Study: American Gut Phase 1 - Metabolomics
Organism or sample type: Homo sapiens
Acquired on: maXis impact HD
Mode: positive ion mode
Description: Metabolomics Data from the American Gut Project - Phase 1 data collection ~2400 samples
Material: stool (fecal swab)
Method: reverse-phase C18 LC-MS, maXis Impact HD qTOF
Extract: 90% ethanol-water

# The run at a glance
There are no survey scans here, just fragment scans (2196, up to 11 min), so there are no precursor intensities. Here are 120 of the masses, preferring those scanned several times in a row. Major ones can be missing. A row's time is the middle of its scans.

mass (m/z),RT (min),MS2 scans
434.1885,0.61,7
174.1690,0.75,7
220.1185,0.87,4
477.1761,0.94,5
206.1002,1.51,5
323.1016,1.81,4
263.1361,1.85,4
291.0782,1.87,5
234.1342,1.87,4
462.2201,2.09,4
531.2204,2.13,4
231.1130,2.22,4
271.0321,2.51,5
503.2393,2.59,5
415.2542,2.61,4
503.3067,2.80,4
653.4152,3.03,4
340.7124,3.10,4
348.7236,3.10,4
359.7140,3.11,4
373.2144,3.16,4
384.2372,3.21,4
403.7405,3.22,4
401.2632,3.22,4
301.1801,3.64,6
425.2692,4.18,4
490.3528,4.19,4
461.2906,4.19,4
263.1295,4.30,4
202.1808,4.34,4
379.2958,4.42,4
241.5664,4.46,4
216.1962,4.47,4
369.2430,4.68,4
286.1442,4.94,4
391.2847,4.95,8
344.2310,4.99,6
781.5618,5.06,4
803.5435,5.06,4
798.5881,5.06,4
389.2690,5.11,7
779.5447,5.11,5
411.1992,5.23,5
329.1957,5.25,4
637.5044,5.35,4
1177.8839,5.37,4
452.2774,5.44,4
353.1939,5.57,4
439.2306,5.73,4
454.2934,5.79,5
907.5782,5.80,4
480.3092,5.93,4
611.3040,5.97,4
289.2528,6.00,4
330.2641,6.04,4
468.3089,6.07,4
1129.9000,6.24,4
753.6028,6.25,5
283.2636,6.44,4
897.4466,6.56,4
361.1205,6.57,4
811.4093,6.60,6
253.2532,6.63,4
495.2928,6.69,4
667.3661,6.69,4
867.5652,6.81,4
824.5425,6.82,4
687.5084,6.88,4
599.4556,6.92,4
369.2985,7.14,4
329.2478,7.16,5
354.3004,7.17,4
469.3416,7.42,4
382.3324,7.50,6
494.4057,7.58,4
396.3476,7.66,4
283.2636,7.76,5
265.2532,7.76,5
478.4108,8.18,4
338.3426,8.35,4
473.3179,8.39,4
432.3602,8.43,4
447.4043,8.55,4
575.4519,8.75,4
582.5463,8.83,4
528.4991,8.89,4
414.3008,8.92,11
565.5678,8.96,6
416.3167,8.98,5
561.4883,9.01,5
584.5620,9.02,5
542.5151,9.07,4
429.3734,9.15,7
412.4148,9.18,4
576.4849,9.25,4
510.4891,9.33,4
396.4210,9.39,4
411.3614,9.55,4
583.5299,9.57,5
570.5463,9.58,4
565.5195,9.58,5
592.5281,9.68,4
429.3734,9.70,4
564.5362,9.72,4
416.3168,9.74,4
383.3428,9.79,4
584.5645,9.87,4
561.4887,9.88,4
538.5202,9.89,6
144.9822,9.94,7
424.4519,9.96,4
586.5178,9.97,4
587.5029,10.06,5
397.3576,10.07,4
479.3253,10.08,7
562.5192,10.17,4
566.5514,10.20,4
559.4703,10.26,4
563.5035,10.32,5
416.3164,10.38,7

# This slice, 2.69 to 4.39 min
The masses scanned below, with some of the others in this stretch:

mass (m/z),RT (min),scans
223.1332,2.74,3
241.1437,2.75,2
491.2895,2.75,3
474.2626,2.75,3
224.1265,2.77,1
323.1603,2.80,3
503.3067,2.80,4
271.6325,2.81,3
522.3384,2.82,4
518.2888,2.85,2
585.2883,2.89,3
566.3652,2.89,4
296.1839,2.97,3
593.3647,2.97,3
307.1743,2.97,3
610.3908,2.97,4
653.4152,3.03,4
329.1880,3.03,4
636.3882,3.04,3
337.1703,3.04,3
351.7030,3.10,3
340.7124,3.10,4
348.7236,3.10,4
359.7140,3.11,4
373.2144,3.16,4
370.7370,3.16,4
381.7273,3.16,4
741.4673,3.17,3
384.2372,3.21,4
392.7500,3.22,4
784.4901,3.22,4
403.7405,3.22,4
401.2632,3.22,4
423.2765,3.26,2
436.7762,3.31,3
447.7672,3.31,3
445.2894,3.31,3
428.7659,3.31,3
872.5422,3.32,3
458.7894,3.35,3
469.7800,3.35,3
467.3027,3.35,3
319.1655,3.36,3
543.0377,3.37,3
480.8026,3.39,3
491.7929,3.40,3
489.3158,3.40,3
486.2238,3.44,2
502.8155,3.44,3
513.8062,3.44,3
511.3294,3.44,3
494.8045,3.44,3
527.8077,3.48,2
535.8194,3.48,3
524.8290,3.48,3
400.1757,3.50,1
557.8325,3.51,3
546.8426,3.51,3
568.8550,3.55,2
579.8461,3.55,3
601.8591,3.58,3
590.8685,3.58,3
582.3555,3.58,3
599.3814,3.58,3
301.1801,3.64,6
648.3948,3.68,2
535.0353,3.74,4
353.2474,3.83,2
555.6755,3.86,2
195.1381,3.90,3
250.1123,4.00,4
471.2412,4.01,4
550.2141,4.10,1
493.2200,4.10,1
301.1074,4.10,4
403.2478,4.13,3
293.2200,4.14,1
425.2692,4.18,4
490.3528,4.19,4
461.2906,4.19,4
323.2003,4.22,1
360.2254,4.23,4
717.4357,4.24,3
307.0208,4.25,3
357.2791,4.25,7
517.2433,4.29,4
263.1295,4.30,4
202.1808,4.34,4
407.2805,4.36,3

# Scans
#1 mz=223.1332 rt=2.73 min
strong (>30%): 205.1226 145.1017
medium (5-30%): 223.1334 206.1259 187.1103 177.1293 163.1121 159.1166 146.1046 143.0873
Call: The ion is C13H19O3+. This ion alone may not settle the call.
Assigned peaks: 145.1017 = C11H13+ (C2H6O3 lost); 159.1166 = C12H15+ (CH2O2 + H2O lost); 163.1121 = C11H15O+ (C2H4O2 lost); 205.1226 = C13H17O2+ (H2O lost); 223.1334 = precursor

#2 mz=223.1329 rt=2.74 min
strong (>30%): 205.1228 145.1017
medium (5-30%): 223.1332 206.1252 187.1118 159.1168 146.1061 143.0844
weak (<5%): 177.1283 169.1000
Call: Ion C13H19O3+, likely [M+H]+ of C13H18O3; structure open.
Assigned peaks: 145.1017 = C11H13+ (C2H6O3 lost); 159.1168 = C12H15+ (CH2O2 + H2O lost); 177.1283 = C12H17O+ (CH2O2 lost); 187.1118 = C13H15O+ (2 H2O lost); 205.1228 = C13H17O2+ (H2O lost); 223.1332 = precursor
Possible structures for C13H18O3 [M+H]+ (probability): CC12CCC3OC(=O)CCC3C1CCC2=O 7%; 11,12-dihydroxytetracyclo[7.3.1.02,6.06,10]tridecan-5-one, O=C1CCC2C3CC4CCC12C4C(O)C3O 6%; CC12CCC3CCCC4CC(=O)OC34C1O2 4%; not listed 83%

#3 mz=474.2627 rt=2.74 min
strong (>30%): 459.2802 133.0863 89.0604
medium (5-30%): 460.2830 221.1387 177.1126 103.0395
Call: Low-mass fragments fit 133.0863 C6H13O3+, 103.0395 C4H7O3+, 89.0604 C4H9O2+. Commonly read as 133.0863 (polyethylene glycol unit), 89.0604 (polyethylene glycol unit), though other structures fit.

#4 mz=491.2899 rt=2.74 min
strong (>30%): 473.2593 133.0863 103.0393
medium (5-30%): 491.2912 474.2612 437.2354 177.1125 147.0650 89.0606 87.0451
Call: Low-mass fragments fit 133.0863 C6H13O3+, 103.0393 C4H7O3+, 89.0606 C4H9O2+, 87.0451 C4H7O2+. Commonly read as 133.0863 (polyethylene glycol unit), 89.0606 (polyethylene glycol unit), though other structures fit.

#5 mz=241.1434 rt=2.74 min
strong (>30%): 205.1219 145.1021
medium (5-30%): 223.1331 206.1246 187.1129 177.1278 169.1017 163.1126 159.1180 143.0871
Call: Ion C13H21O4+, likely [M+H]+ of C13H20O4; structure open.
Assigned peaks: 145.1021 = C11H13+; 159.1180 = C12H15+; 163.1126 = C11H15O+ (C2H6O3 lost); 169.1017 = C13H13+; 177.1278 = C12H17O+ (CH2O2 + H2O lost); 187.1129 = C13H15O+ (3 H2O lost); 205.1219 = C13H17O2+ (2 H2O lost); 223.1331 = C13H19O3+ (H2O lost)
Possible structures for C13H20O4 [M+H]+ (probability): CC12CCC(O)C(CCC(=O)O)C1CCC2=O 38%; CC12CCC3CC(=O)OCC3C1(O)CCC2O 5%; not listed 57%

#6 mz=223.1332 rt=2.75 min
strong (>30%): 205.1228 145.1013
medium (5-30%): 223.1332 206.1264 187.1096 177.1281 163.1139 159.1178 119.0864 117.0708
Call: Appears at about the same time as scan 5, and the two masses fit one molecule, C13H20O4, as [M+H]+ there and [M+H-H2O]+ here. That would make the ion C13H19O3+.
Assigned peaks: 117.0708 = C9H9+ (C4H10O3 lost); 119.0864 = C9H11+ (C4H8O3 lost); 145.1013 = C11H13+ (C2H6O3 lost); 159.1178 = C12H15+ (CH2O2 + H2O lost); 177.1281 = C12H17O+ (CH2O2 lost); 205.1228 = C13H17O2+ (H2O lost); 223.1332 = precursor
Possible structures for C13H18O3 [M+H]+ (probability): CC12CCC3OC(=O)CCC3C1CCC2=O 7%; 11,12-dihydroxytetracyclo[7.3.1.02,6.06,10]tridecan-5-one, O=C1CCC2C3CC4CCC12C4C(O)C3O 6%; CC12CCC3CCCC4CC(=O)OC34C1O2 4%; not listed 83%

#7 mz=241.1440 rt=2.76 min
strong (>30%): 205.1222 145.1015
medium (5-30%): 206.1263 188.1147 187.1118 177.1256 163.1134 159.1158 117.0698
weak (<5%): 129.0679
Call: Ion C13H21O4+, likely [M+H]+ of C13H20O4; structure open.
Assigned peaks: 117.0698 = C9H9+; 145.1015 = C11H13+; 187.1118 = C13H15O+ (3 H2O lost); 205.1222 = C13H17O2+ (2 H2O lost)
Possible structures for C13H20O4 [M+H]+ (probability): CC12CCC(O)C(CCC(=O)O)C1CCC2=O 38%; CC12CCC3CC(=O)OCC3C1(O)CCC2O 5%; not listed 57%

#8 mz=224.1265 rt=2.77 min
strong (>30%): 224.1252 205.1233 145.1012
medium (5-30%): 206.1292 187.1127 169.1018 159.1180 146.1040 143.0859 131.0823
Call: Low-mass fragments fit 145.1012 C11H13+.

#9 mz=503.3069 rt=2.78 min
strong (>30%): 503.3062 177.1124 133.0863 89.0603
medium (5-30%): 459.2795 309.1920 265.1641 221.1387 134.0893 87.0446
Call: Putatively undecaethylene glycol (C22H46O12, [M+H]+): OCCOCCOCCOCCOCCOCCOCCOCCOCCOCCOCCO.
Assigned peaks: 87.0446 = C4H7O2+; 89.0603 = C4H9O2+; 133.0863 = C6H13O3+; 177.1124 = C8H17O4+; 221.1387 = C10H21O5+; 265.1641 = C12H25O6+; 503.3062 = precursor

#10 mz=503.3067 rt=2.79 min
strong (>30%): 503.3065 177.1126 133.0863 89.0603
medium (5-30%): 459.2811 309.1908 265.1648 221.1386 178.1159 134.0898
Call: Putatively undecaethylene glycol (C22H46O12, [M+H]+): OCCOCCOCCOCCOCCOCCOCCOCCOCCOCCOCCO.
Assigned peaks: 89.0603 = C4H9O2+; 133.0863 = C6H13O3+; 177.1126 = C8H17O4+; 221.1386 = C10H21O5+; 265.1648 = C12H25O6+; 459.2811 = C20H43O11+ (C2H4O lost); 503.3065 = precursor

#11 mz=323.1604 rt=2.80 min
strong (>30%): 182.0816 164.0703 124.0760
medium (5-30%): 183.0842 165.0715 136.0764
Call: Ion formula probably C16H23N2O5+.
Assigned peaks: 124.0760 = C7H10NO+ (C9H13NO4 lost); 136.0764 = C8H10NO+ (C8H13NO4 lost); 164.0703 = C9H10NO2+ (C7H13NO3 lost); 182.0816 = C9H12NO3+ (C7H11NO2 lost)

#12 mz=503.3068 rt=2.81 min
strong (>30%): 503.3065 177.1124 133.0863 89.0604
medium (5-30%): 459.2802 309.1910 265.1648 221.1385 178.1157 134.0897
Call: [M+H]+ of undecaethylene glycol (C22H46O12); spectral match. OCCOCCOCCOCCOCCOCCOCCOCCOCCOCCOCCO.
Assigned peaks: 89.0604 = C4H9O2+; 133.0863 = C6H13O3+; 177.1124 = C8H17O4+; 221.1385 = C10H21O5+; 265.1648 = C12H25O6+; 503.3065 = precursor

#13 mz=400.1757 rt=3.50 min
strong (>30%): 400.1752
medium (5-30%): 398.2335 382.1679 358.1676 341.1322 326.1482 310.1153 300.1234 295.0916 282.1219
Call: Ion formula probably C22H26NO6+.

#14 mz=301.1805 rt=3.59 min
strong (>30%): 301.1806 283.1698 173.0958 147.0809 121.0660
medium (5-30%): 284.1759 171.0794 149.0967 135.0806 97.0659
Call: Ion C19H25O3+, likely [M+H]+ of C19H24O3; structure open.
Assigned peaks: 97.0659 = C6H9O+; 121.0660 = C8H9O+ (C11H16O2 lost); 135.0806 = C9H11O+ (C10H14O2 lost); 147.0809 = C10H11O+ (C9H14O2 lost); 149.0967 = C10H13O+ (C9H12O2 lost); 173.0958 = C12H13O+ (C7H12O2 lost); 283.1698 = C19H23O2+ (H2O lost); 301.1806 = precursor
Possible structures for C19H24O3 [M+H]+ (probability): CC12C=CC(=O)C=C1CCC1C2C(O)CC2(C)C(=O)CCC12 14%; CC12C=CC(=O)CC1=CC(O)C1C2CCC2(C)C(=O)CCC12 4%; CC12C=CC(=O)C=C1CCC1C2CC(O)C2(C)C(=O)CCC12 3%; 14-Hydroxyandrosta-1,4-diene-3,17-dione, CC12C=CC(=O)C=C1CCC1C2CCC2(C)C(=O)CCC12O 3%; not listed 76%

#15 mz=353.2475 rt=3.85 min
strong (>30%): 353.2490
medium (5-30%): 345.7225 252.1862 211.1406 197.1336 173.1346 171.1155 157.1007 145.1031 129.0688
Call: Ion formula probably C24H33O2+.

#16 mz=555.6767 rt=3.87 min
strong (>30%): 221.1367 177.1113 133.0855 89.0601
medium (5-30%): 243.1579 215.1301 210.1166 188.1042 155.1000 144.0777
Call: Low-mass fragments fit 89.0601 C4H9O2+. Commonly read as 89.0601 (polyethylene glycol unit), though other structures fit.

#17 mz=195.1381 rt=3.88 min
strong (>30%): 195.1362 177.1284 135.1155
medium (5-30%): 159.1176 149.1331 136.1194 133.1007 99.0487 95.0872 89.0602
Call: Losses from the precursor: H2O to 177.1284, 2 H2O to 159.1176, CH2O2 to 149.1331. Low-mass fragments fit 149.1331 C11H17+, 89.0602 C4H9O2+. Commonly read as 89.0602 (polyethylene glycol unit), though other structures fit.

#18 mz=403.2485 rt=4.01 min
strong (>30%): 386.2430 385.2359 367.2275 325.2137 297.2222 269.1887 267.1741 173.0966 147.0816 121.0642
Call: The ion is C24H35O5+.
Assigned peaks: 121.0642 = C8H9O+; 147.0816 = C10H11O+; 173.0966 = C12H13O+; 267.1741 = C19H23O+ (C5H12O4 lost); 297.2222 = C21H29O+ (C3H6O4 lost); 367.2275 = C24H31O3+ (2 H2O lost)

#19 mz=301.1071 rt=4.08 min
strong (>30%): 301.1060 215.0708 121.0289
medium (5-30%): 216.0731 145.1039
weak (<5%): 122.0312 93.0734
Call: Candidate ion formulas, none certain: C17H17O5+ 0.38.

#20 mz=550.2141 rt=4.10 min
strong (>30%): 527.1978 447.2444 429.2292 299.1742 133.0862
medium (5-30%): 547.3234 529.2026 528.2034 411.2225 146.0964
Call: Low-mass fragments fit 146.0964 C10H12N+, 133.0862 C6H13O3+. Commonly read as 133.0862 (polyethylene glycol unit), though other structures fit.

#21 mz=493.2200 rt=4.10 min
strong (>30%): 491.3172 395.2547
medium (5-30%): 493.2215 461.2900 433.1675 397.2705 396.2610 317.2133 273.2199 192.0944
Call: No annotation.

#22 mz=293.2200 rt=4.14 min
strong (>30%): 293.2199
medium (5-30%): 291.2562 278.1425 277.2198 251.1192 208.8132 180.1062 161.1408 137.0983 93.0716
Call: Ion formula probably C15H30N2NaO2+. This ion alone may not settle the call.

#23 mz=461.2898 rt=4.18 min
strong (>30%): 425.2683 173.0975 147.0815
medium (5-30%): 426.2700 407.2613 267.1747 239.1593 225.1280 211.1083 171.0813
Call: The ion is C27H41O6+.
Assigned peaks: 147.0815 = C10H11O+; 171.0813 = C12H11O+; 173.0975 = C12H13O+; 225.1280 = C16H17O+; 267.1747 = C19H23O+ (C8H18O5 lost); 425.2683 = C27H37O4+ (2 H2O lost)

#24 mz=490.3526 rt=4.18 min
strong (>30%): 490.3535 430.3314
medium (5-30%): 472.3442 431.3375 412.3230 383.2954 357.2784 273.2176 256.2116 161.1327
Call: Ion C29H48NO5+, likely [M+H]+ of C29H47NO5; structure open.
Assigned peaks: 161.1327 = C12H17+; 357.2784 = C24H37O2+ (C5H11NO3 lost); 383.2954 = C26H39O2+ (C3H9NO3 lost); 412.3230 = C27H42NO2+ (C2H6O3 lost); 430.3314 = C27H44NO3+ (C2H4O2 lost); 472.3442 = C29H46NO4+ (H2O lost); 490.3535 = precursor
Possible structures for C29H47NO5 [M+H]+ (probability): CC(=O)OC1CC(CO)CNC12OC1CC3C4CCC5CC(O)CCC5(C)C4CCC3(C)C1C2C (in silico) 15%; CC(=O)OC1CCC2(C)C(CCC3C2CCC2(C)C3CC3OC4(NCC(CO)CC4O)C(C)C32)C1 (in silico) 3%; not listed 82%

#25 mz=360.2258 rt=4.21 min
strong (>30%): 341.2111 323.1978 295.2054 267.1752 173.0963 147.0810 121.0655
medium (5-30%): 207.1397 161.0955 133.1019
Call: Low-mass fragments fit 133.1019 C10H13+, 121.0655 C8H9O+.

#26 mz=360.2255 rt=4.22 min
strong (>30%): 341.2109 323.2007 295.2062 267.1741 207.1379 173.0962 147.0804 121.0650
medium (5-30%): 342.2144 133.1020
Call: Low-mass fragments fit 133.1020 C10H13+, 121.0650 C8H9O+.

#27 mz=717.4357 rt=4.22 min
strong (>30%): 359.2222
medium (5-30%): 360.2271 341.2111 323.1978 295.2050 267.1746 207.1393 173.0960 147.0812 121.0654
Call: Ion formula probably C44H61O8+.
Assigned peaks: 121.0654 = C8H9O+; 147.0812 = C10H11O+; 173.0960 = C12H13O+; 207.1393 = C13H19O2+; 267.1746 = C19H23O+; 295.2050 = C21H27O+; 341.2111 = C22H29O3+; 359.2222 = C22H31O4+

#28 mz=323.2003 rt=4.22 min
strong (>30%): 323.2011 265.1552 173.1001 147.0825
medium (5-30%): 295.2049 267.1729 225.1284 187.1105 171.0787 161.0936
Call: The ion is C22H27O2+. This scan alone may not settle the call. Much of the strong signal is not assigned to this ion.

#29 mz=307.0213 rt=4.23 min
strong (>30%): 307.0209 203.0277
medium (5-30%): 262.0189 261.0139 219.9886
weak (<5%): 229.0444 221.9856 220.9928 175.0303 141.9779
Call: [M+H]+ of C13H10N2O3S2; best candidate, uncertain: O=C(O)C1CSC(c2csc(-c3ccccc3O)n2)=N1.
Assigned peaks: 141.9779 = C5H4NS2+ (C8H7NO3 lost); 203.0277 = C10H7N2OS+ (C3H4O2S lost); 219.9886 = C10H6NOS2+ (C3H5NO2 lost); 229.0444 = C12H9N2OS+ (CH2O2S lost); 307.0209 = precursor
Possible structures for C13H10N2O3S2 [M+H]+ (probability): O=C(O)C1CSC(c2csc(-c3ccccc3O)n2)=N1 51%; C=COc1ccc2nc(C3=NC(C(=O)O)CS3)sc2c1 6%; O=C(O)C1CSC(C=Cc2nc3ccc(O)cc3s2)=N1 3%; not listed 40%

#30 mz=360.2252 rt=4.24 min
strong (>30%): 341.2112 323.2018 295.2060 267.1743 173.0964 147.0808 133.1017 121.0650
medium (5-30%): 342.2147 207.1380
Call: Low-mass fragments fit 133.1017 C10H13+, 121.0650 C8H9O+.

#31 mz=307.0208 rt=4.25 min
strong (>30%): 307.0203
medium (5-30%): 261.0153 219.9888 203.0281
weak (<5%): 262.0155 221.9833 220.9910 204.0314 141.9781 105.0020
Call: [M+H]+ of C13H10N2O3S2; best candidate, uncertain: O=C(O)C1CSC(c2csc(-c3ccccc3O)n2)=N1.
Assigned peaks: 141.9781 = C5H4NS2+ (C8H7NO3 lost); 203.0281 = C10H7N2OS+ (C3H4O2S lost); 219.9888 = C10H6NOS2+ (C3H5NO2 lost); 261.0153 = C12H9N2OS2+ (CH2O2 lost); 307.0203 = precursor
Possible structures for C13H10N2O3S2 [M+H]+ (probability): O=C(O)C1CSC(c2csc(-c3ccccc3O)n2)=N1 53%; C=COc1ccc2nc(C3=NC(C(=O)O)CS3)sc2c1 6%; O=C(O)C1CSC(C=Cc2nc3ccc(O)cc3s2)=N1 3%; not listed 38%

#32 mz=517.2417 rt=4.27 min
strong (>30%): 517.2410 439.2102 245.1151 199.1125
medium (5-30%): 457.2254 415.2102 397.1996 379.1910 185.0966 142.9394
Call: Candidate ion formulas, none certain: C27H32F3N4O3+ 0.33.

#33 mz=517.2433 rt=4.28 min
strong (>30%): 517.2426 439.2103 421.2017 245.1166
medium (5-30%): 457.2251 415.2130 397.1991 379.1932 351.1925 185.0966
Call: Ion formula probably C28H37O9+. This scan alone may not settle the call.

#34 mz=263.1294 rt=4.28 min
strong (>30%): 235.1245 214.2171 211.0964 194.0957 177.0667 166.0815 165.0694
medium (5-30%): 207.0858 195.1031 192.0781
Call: No annotation.

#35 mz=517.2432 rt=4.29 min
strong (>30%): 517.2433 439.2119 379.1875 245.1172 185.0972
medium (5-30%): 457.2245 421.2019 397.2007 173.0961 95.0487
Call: Ion C28H37O9+, likely [M+H]+ of C28H36O9; structure open.
Assigned peaks: 95.0487 = C6H7O+; 173.0961 = C12H13O+; 185.0972 = C13H13O+; 245.1172 = C15H17O3+; 397.2007 = C24H29O5+ (C4H8O4 lost); 421.2019 = C26H29O5+; 439.2119 = C26H31O6+ (C2H6O3 lost); 457.2245 = C26H33O7+ (C2H4O2 lost); 517.2433 = precursor

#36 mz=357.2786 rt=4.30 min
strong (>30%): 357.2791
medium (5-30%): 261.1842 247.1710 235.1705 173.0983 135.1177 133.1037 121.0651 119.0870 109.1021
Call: The ion is C24H37O2+.

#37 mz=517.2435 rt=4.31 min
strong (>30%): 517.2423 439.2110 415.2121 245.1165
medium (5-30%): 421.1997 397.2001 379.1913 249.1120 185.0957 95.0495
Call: Ion C28H37O9+, likely [M+H]+ of C28H36O9; structure open.
Assigned peaks: 95.0495 = C6H7O+; 185.0957 = C13H13O+; 249.1120 = C14H17O4+; 379.1913 = C24H27O4+ (C4H10O5 lost); 397.2001 = C24H29O5+ (C4H8O4 lost); 415.2121 = C24H31O6+ (C4H6O3 lost); 439.2110 = C26H31O6+ (C2H6O3 lost); 517.2423 = precursor

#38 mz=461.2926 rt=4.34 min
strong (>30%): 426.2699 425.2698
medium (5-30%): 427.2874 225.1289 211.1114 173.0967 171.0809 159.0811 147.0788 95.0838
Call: Ion formula probably C27H41O6+. This scan alone may not settle the call.
Assigned peaks: 159.0811 = C11H11O+; 171.0809 = C12H11O+; 173.0967 = C12H13O+; 211.1114 = C15H15O+; 225.1289 = C16H17O+; 425.2698 = C27H37O4+ (2 H2O lost)

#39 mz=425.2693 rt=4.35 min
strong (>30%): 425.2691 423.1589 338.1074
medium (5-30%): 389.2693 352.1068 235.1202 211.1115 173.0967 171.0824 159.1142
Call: Ion formula probably C27H37O4+.

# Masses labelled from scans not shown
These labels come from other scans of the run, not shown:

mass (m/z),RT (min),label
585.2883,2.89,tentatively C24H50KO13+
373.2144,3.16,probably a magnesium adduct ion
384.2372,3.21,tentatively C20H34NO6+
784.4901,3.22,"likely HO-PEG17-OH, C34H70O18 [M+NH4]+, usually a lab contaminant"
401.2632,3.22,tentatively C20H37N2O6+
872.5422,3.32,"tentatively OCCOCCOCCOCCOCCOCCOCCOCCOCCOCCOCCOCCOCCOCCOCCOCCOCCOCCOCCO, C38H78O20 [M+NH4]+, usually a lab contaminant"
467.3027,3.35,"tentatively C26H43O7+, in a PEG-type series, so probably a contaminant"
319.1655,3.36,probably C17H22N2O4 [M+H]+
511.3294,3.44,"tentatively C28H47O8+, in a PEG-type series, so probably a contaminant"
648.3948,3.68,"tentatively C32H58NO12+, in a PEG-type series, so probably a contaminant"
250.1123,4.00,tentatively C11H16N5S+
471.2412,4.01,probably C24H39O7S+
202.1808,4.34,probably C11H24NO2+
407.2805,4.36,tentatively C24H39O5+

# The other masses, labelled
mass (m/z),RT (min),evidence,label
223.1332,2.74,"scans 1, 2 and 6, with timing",probably [M+H-H2O]+ of the molecule that gives 241.1437 (C13H20O4)
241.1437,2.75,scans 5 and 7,probably C13H20O4 [M+H]+
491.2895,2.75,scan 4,not assigned
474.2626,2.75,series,"likely a PEG-type polymer or detergent, in a series with steps of C2H4O"
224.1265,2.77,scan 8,not assigned
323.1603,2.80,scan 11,tentatively C16H23N2O5+
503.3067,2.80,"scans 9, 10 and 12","putatively undecaethylene glycol, C22H46O12 [M+H]+, usually a lab contaminant"
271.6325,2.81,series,"likely a PEG-type polymer or detergent, in a series with steps of C2H4O"
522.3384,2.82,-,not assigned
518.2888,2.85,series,"likely a PEG-type polymer or detergent, in a series with steps of C2H4O"
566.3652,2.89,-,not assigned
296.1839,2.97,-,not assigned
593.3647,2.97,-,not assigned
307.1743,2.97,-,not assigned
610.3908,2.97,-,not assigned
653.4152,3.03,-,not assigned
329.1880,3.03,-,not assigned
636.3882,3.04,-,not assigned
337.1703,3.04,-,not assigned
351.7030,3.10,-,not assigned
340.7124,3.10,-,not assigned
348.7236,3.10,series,"likely a PEG-type polymer or detergent, in a series with steps of C2H4O"
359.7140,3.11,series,"likely a PEG-type polymer or detergent, in a series with steps of C2H4O"
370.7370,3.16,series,"likely a PEG-type polymer or detergent, in a series with steps of C2H4O"
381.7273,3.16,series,"likely a PEG-type polymer or detergent, in a series with steps of C2H4O"
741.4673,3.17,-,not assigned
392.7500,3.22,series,"likely a PEG-type polymer or detergent, in a series with steps of C2H4O"
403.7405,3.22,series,"likely a PEG-type polymer or detergent, in a series with steps of C2H4O"
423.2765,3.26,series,"likely a PEG-type polymer or detergent, in a series with steps of C2H4O"
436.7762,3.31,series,"likely a PEG-type polymer or detergent, in a series with steps of C2H4O"
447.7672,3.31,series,"likely a PEG-type polymer or detergent, in a series with steps of C2H4O"
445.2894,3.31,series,"likely a PEG-type polymer or detergent, in a series with steps of C2H4O"
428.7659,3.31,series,"likely a PEG-type polymer or detergent, in a series with steps of C2H4O"
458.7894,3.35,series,"likely a PEG-type polymer or detergent, in a series with steps of C2H4O"
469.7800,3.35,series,"likely a PEG-type polymer or detergent, in a series with steps of C2H4O"
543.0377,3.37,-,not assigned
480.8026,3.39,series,"likely a PEG-type polymer or detergent, in a series with steps of C2H4O"
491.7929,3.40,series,"likely a PEG-type polymer or detergent, in a series with steps of C2H4O"
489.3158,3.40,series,"likely a PEG-type polymer or detergent, in a series with steps of C2H4O"
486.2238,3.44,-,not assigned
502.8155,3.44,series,"likely a PEG-type polymer or detergent, in a series with steps of C2H4O"
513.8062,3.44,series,"likely a PEG-type polymer or detergent, in a series with steps of C2H4O"
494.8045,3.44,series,"likely a PEG-type polymer or detergent, in a series with steps of C2H4O"
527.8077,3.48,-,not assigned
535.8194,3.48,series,"likely a PEG-type polymer or detergent, in a series with steps of C2H4O"
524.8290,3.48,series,"likely a PEG-type polymer or detergent, in a series with steps of C2H4O"
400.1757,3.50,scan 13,tentatively C22H26NO6+
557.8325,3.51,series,"likely a PEG-type polymer or detergent, in a series with steps of C2H4O"
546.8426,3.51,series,"likely a PEG-type polymer or detergent, in a series with steps of C2H4O"
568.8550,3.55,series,"likely a PEG-type polymer or detergent, in a series with steps of C2H4O"
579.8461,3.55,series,"likely a PEG-type polymer or detergent, in a series with steps of C2H4O"
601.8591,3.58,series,"likely a PEG-type polymer or detergent, in a series with steps of C2H4O"
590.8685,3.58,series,"likely a PEG-type polymer or detergent, in a series with steps of C2H4O"
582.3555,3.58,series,"likely a PEG-type polymer or detergent, in a series with steps of C2H4O"
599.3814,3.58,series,"likely a PEG-type polymer or detergent, in a series with steps of C2H4O"
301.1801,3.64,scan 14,probably C19H24O3 [M+H]+
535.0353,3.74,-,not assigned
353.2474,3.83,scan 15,tentatively C24H33O2+
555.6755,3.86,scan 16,not assigned
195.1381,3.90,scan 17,not assigned
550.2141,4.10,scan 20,not assigned
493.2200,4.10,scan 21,not assigned
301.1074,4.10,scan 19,not assigned
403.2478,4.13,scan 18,C24H35O5+
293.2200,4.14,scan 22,tentatively C15H30N2NaO2+
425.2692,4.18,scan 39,tentatively C27H37O4+
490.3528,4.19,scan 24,probably C29H47NO5 [M+H]+
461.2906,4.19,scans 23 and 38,C27H41O6+
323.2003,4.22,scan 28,probably C22H27O2+ (the spectrum may be mixed)
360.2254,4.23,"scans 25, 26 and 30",not assigned
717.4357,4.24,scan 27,tentatively C44H61O8+
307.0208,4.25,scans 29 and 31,"tentatively O=C(O)C1CSC(c2csc(-c3ccccc3O)n2)=N1, C13H10N2O3S2 [M+H]+"
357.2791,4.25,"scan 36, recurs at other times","probably C24H37O2+ (perhaps background, or a peak's tail)"
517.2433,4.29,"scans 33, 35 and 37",probably C28H36O9 [M+H]+
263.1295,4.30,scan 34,not assigned

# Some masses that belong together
- At 2.75 min, 2 masses probably come from one molecule, C13H20O4: 241.1437 [M+H]+ and 223.1332 [M+H-H2O]+.